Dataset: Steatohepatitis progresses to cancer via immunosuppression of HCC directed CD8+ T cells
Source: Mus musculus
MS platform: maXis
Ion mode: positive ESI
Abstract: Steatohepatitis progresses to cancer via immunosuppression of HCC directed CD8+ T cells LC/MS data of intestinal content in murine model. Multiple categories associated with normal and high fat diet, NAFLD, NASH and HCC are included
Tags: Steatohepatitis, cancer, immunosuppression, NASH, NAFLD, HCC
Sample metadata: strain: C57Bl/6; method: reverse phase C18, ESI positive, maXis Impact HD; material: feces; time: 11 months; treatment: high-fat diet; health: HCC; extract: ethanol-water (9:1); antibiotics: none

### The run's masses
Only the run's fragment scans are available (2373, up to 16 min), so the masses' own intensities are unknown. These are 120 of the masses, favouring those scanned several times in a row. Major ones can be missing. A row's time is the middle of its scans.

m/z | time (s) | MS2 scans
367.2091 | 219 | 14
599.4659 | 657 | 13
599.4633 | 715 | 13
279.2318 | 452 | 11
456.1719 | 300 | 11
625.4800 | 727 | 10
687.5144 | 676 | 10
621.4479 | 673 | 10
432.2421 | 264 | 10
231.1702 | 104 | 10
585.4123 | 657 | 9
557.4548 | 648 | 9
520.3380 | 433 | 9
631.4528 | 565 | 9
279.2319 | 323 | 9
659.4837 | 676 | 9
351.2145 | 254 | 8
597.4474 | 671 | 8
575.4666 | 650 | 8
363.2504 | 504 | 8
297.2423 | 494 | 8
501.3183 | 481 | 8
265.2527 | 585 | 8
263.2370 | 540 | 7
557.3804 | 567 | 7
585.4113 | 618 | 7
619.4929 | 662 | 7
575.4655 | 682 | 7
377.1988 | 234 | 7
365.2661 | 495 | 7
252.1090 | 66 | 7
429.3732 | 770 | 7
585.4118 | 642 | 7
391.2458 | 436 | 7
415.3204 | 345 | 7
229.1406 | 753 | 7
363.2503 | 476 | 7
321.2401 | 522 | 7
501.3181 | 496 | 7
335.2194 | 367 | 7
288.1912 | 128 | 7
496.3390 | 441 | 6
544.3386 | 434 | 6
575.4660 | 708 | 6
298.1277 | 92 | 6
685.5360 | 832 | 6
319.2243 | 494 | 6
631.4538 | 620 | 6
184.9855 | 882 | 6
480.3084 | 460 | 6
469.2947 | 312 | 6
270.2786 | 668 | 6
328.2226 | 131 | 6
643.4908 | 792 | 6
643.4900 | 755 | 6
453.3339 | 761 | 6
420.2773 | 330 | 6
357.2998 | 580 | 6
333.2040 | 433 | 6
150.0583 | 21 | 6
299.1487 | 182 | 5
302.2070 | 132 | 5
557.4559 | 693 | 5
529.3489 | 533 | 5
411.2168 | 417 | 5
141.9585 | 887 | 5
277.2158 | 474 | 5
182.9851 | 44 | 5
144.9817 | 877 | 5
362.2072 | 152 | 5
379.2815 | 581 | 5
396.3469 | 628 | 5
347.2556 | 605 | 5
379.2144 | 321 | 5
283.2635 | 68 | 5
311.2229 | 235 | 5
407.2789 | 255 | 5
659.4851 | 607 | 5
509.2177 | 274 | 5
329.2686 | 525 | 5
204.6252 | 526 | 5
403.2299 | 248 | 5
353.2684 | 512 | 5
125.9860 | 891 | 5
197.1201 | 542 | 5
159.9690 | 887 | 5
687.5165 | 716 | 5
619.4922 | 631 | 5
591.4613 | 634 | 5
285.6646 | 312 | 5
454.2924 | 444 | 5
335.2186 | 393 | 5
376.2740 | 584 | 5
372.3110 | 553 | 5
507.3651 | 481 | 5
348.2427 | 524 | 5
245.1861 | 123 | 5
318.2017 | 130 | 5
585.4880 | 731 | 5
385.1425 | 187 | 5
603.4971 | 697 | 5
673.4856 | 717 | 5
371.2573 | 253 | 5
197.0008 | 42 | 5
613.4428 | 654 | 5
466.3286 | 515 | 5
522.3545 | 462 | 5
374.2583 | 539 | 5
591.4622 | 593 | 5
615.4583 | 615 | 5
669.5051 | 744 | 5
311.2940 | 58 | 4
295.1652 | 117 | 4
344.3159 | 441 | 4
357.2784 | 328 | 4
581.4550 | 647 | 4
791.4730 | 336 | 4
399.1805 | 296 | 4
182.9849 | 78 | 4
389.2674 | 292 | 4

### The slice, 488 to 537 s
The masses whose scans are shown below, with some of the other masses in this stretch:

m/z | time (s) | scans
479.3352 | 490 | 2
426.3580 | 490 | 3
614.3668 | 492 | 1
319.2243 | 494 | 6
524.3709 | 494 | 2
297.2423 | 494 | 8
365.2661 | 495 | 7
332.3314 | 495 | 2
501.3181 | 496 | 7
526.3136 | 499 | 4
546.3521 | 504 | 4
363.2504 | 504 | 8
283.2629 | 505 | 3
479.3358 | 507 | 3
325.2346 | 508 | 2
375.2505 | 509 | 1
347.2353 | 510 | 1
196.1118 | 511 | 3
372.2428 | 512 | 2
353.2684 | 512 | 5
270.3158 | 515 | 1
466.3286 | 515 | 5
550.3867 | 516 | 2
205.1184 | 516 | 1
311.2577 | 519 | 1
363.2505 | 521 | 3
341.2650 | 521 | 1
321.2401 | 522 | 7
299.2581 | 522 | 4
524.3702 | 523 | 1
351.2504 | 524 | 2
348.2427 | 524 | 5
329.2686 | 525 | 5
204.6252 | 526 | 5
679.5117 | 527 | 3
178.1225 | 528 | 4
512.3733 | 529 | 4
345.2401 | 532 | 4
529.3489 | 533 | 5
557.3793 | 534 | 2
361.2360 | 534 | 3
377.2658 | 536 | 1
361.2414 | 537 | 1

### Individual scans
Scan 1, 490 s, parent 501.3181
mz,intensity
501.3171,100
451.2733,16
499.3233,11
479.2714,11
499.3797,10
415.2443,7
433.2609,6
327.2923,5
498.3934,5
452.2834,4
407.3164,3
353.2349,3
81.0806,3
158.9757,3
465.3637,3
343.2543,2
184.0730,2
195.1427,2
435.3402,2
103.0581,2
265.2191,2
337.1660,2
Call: Best ion formula, uncertain: C28H46NaO6+. Another ion of the same compound would help confirm this.

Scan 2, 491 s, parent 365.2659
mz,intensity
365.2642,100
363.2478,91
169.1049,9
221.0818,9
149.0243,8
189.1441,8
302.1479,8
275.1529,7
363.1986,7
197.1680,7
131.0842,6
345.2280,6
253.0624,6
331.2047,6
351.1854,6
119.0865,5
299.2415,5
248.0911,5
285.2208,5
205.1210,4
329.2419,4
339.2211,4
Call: Ion formula C20H38NaO4+; adduct and structure open. Another ion of the same compound would help confirm this.

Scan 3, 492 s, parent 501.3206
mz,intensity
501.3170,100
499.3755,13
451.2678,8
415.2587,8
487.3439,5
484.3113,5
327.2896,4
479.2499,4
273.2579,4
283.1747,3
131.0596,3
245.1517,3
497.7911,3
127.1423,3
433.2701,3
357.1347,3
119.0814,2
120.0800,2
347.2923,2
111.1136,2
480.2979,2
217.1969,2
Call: Low-mass fragments fit 119.0814 C4H11N2O2+. No confident formula. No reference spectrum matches.

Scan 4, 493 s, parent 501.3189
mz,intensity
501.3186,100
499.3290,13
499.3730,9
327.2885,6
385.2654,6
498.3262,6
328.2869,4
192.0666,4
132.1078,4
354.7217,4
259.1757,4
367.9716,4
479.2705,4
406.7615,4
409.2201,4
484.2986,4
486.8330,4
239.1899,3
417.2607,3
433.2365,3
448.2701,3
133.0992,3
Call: Best ion formula, uncertain: C30H45O6+. A better scan would help confirm this.

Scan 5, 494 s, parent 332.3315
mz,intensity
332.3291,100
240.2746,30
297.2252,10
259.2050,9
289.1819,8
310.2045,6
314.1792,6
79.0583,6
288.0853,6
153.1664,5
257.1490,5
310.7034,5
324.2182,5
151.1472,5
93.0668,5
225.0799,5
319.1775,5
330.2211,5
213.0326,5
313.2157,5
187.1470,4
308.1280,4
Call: Best ion formula, uncertain: C23H42N+. A better scan would help confirm this.

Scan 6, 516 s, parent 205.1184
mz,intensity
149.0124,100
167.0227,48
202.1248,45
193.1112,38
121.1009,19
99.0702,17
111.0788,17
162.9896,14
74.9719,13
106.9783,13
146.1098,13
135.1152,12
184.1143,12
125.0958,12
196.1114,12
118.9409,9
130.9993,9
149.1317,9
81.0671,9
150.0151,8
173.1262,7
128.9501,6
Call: Low-mass fragments fit 125.0958 C8H13O+, 121.1009 C9H13+. No confident formula. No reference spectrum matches.

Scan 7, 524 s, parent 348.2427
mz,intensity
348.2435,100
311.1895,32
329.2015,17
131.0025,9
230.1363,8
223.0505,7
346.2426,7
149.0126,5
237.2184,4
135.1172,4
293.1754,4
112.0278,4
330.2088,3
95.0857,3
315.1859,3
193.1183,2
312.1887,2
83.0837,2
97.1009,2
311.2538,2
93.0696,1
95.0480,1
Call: Low-mass fragments fit 97.1009 C7H13+, 95.0857 C7H11+. No confident formula. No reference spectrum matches.

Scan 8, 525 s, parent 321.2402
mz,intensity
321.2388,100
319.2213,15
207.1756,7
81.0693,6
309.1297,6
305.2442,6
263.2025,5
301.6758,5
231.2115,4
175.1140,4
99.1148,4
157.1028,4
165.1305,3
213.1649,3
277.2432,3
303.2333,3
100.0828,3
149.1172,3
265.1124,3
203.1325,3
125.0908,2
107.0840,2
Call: Ion formula C18H34NaO3+; adduct and structure open. Another ion of the same compound would help confirm this.

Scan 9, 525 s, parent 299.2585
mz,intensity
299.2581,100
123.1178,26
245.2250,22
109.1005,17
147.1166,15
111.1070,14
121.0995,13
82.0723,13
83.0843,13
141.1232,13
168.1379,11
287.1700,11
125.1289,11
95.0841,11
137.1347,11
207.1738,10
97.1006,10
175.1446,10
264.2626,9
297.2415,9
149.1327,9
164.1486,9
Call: Best ion formula, uncertain: C18H35O3+.

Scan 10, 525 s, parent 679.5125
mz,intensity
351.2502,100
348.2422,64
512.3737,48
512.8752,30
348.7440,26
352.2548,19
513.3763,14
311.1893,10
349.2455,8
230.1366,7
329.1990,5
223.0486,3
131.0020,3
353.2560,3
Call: Likely the lipid MG 16:1 (C19H36O4, [2M+Na]+). Another ion of the same compound would help confirm this.
Annotated peaks:
m/z 351.2502 C19H36NaO4+

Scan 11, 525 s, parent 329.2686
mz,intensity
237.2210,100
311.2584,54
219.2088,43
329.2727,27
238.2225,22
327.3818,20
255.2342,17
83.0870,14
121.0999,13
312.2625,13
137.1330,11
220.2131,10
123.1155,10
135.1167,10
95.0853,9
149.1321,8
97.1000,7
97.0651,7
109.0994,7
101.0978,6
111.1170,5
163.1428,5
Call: Appears at about the same time as scan 10, and the two masses fit one molecule, C19H36O4, as [2M+Na]+ there and [M+H]+ here. Tentatively the lipid MG 16:1 (C19H36O4, [M+H]+). A better scan would help confirm this.
Annotated peaks:
m/z 95.0853 C7H11+
m/z 97.0651 C6H9O+
m/z 111.1170 C8H15+
m/z 135.1167 C10H15+
m/z 137.1330 C10H17+
m/z 149.1321 C11H17+
m/z 237.2210 C16H29O+ loss of C3H8O3
m/z 311.2584 C19H35O3+ loss of H2O

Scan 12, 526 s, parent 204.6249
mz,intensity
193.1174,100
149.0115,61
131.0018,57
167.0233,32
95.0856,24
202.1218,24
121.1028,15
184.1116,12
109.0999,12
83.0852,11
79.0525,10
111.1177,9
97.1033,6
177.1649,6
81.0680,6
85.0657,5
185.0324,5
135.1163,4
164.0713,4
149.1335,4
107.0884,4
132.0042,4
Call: No confident formula. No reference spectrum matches.

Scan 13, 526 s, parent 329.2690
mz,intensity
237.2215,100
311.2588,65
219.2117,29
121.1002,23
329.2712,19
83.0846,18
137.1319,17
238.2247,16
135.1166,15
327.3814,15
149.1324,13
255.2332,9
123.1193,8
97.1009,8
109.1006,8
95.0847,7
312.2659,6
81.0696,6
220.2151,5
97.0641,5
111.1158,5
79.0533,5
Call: Comes out with scan 10, and together they fit one molecule, C19H36O4, as [2M+Na]+ there and [M+H]+ here. Likely the lipid MG 16:1 (C19H36O4, [M+H]+).
Annotated peaks:
m/z 79.0533 C6H7+
m/z 81.0696 C6H9+
m/z 83.0846 C6H11+
m/z 95.0847 C7H11+
m/z 97.0641 C6H9O+
m/z 97.1009 C7H13+
m/z 109.1006 C8H13+
m/z 111.1158 C8H15+
m/z 121.1002 C9H13+
m/z 135.1166 C10H15+
m/z 137.1319 C10H17+
m/z 149.1324 C11H17+
m/z 237.2215 C16H29O+ loss of C3H8O3
m/z 329.2712 C19H37O4+ (precursor)

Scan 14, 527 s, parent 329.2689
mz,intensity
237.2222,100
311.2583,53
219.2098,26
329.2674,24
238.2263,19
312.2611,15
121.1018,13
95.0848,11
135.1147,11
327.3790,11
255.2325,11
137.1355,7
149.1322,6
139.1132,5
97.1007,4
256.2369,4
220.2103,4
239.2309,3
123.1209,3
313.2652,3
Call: Elutes with scan 10, and the two masses fit one molecule, C19H36O4, as [2M+Na]+ there and [M+H]+ here. The ion is then C19H37O4+.

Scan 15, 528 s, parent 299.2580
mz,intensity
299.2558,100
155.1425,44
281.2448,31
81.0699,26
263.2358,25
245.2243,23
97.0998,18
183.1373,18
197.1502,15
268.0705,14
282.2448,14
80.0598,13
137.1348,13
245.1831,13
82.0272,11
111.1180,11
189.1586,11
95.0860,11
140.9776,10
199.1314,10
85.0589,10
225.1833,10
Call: Losses from the precursor: 2 H2O to 263.2358. Low-mass fragments fit 155.1425 C10H19O+, 81.0699 C6H9+. No confident formula. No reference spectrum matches.

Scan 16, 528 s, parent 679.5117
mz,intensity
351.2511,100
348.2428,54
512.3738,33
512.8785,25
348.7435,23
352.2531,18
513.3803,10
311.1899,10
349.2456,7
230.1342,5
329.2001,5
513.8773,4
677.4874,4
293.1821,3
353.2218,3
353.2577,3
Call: Likely the lipid MG 16:1 (C19H36O4, [2M+Na]+). Another ion of the same compound would help confirm this.
Annotated peaks:
m/z 351.2511 C19H36NaO4+

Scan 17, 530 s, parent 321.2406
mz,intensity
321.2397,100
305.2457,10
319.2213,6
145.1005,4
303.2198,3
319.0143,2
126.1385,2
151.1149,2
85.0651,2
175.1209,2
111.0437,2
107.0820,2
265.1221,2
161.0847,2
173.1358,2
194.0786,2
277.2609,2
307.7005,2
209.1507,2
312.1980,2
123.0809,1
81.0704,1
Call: Best ion formula, uncertain: C18H34NaO3+. Another ion of the same compound would help confirm this.

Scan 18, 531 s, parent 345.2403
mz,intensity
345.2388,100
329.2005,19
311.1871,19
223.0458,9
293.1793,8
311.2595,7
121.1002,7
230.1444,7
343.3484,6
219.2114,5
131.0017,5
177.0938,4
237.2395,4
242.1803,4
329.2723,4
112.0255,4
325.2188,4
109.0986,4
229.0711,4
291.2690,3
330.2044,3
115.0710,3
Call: Best ion formula, uncertain: C20H34NaO3+. Another ion of the same compound would help confirm this.

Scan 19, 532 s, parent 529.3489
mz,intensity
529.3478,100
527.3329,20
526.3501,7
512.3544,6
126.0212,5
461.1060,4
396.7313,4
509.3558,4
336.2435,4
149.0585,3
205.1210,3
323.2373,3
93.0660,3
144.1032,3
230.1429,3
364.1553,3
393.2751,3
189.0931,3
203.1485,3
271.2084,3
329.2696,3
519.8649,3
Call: Best ion formula, uncertain: C30H50NaO6+. Another ion of the same compound would help confirm this.

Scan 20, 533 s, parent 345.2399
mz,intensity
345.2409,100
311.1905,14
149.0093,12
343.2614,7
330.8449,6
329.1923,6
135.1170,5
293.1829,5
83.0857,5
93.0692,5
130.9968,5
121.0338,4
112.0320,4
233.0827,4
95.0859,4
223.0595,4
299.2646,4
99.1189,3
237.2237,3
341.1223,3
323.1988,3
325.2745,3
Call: Best ion formula, uncertain: C20H34NaO3+. Another ion of the same compound would help confirm this.

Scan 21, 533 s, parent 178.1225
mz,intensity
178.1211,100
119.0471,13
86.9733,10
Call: Ion formula C11H16NO+; adduct and structure open. A better scan would help confirm this.

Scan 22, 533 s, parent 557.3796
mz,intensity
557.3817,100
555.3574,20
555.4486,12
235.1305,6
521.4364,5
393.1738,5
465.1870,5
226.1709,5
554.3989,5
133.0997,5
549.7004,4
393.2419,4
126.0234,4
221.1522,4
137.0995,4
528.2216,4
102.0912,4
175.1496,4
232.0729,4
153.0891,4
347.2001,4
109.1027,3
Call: Low-mass fragments fit 102.0912 C5H12NO+. No confident formula. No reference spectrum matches.

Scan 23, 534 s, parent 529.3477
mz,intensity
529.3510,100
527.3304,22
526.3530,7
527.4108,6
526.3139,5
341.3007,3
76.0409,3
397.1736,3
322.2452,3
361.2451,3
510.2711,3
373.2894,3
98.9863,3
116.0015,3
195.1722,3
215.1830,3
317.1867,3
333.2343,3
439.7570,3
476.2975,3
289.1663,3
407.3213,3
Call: Best ion formula, uncertain: C30H50NaO6+. Another ion of the same compound would help confirm this.

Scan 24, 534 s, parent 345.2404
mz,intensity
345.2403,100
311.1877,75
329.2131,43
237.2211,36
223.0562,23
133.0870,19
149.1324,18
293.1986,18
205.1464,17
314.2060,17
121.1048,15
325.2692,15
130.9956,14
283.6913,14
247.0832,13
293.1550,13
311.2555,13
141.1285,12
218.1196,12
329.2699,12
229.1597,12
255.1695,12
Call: Best ion formula, uncertain: C20H34NaO3+. Another ion of the same compound would help confirm this. Much of the strong signal is not assigned to this ion.

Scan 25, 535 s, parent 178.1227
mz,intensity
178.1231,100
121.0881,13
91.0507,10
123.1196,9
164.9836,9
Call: Ion C11H16NO+, likely [M+H]+ of C11H15NO; structure open.

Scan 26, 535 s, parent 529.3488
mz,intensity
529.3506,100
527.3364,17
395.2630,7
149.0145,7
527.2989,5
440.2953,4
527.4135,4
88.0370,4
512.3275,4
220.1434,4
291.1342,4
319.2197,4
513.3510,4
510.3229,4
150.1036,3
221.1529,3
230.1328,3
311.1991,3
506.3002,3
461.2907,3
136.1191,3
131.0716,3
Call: Best ion formula, uncertain: C30H50NaO6+. Another ion of the same compound would help confirm this.

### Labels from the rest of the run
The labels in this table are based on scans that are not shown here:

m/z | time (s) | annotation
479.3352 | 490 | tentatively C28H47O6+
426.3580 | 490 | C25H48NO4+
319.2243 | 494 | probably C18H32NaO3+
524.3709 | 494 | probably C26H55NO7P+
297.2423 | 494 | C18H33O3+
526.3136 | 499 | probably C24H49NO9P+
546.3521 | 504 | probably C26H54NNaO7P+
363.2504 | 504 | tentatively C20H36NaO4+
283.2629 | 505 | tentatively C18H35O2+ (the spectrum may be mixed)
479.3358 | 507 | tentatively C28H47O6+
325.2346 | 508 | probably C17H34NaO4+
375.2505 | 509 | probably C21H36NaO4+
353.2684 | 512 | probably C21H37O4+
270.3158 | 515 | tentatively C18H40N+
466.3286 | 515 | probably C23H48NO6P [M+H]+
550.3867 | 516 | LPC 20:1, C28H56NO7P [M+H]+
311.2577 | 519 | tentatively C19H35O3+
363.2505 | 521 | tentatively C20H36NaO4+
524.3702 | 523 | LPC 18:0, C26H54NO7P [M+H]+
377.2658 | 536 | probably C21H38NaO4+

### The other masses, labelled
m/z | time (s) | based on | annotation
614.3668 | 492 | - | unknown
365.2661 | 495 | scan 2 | probably C20H38NaO4+
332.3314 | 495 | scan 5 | tentatively C23H42N+
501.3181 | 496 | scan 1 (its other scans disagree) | tentatively C28H46NaO6+
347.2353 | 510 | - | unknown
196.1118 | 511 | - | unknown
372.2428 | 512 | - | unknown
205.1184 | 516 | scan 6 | unknown
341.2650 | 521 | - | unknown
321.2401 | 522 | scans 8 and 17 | probably C18H34NaO3+
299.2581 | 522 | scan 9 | tentatively C18H35O3+
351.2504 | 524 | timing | probably [M+Na]+ of the molecule that gives 329.2686 (likely MG 16:1)
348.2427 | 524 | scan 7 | unknown
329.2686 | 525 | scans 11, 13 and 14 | likely MG 16:1, C19H36O4 [M+H]+
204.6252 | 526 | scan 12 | unknown
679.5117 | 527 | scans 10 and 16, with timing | probably [2M+Na]+ of the molecule that gives 329.2686 (likely MG 16:1)
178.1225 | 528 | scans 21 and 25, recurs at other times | probably C11H15NO [M+H]+ (perhaps background, or a peak's tail)
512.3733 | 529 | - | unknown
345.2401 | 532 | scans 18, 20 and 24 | tentatively C20H34NaO3+
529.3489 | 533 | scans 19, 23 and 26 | tentatively C30H50NaO6+
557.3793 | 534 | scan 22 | unknown
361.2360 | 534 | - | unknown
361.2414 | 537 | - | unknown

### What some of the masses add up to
- At 525 s, 3 masses probably come from one molecule, likely MG 16:1 (C19H36O4): 329.2686 [M+H]+, 351.2504 [M+Na]+ and 679.5117 [2M+Na]+.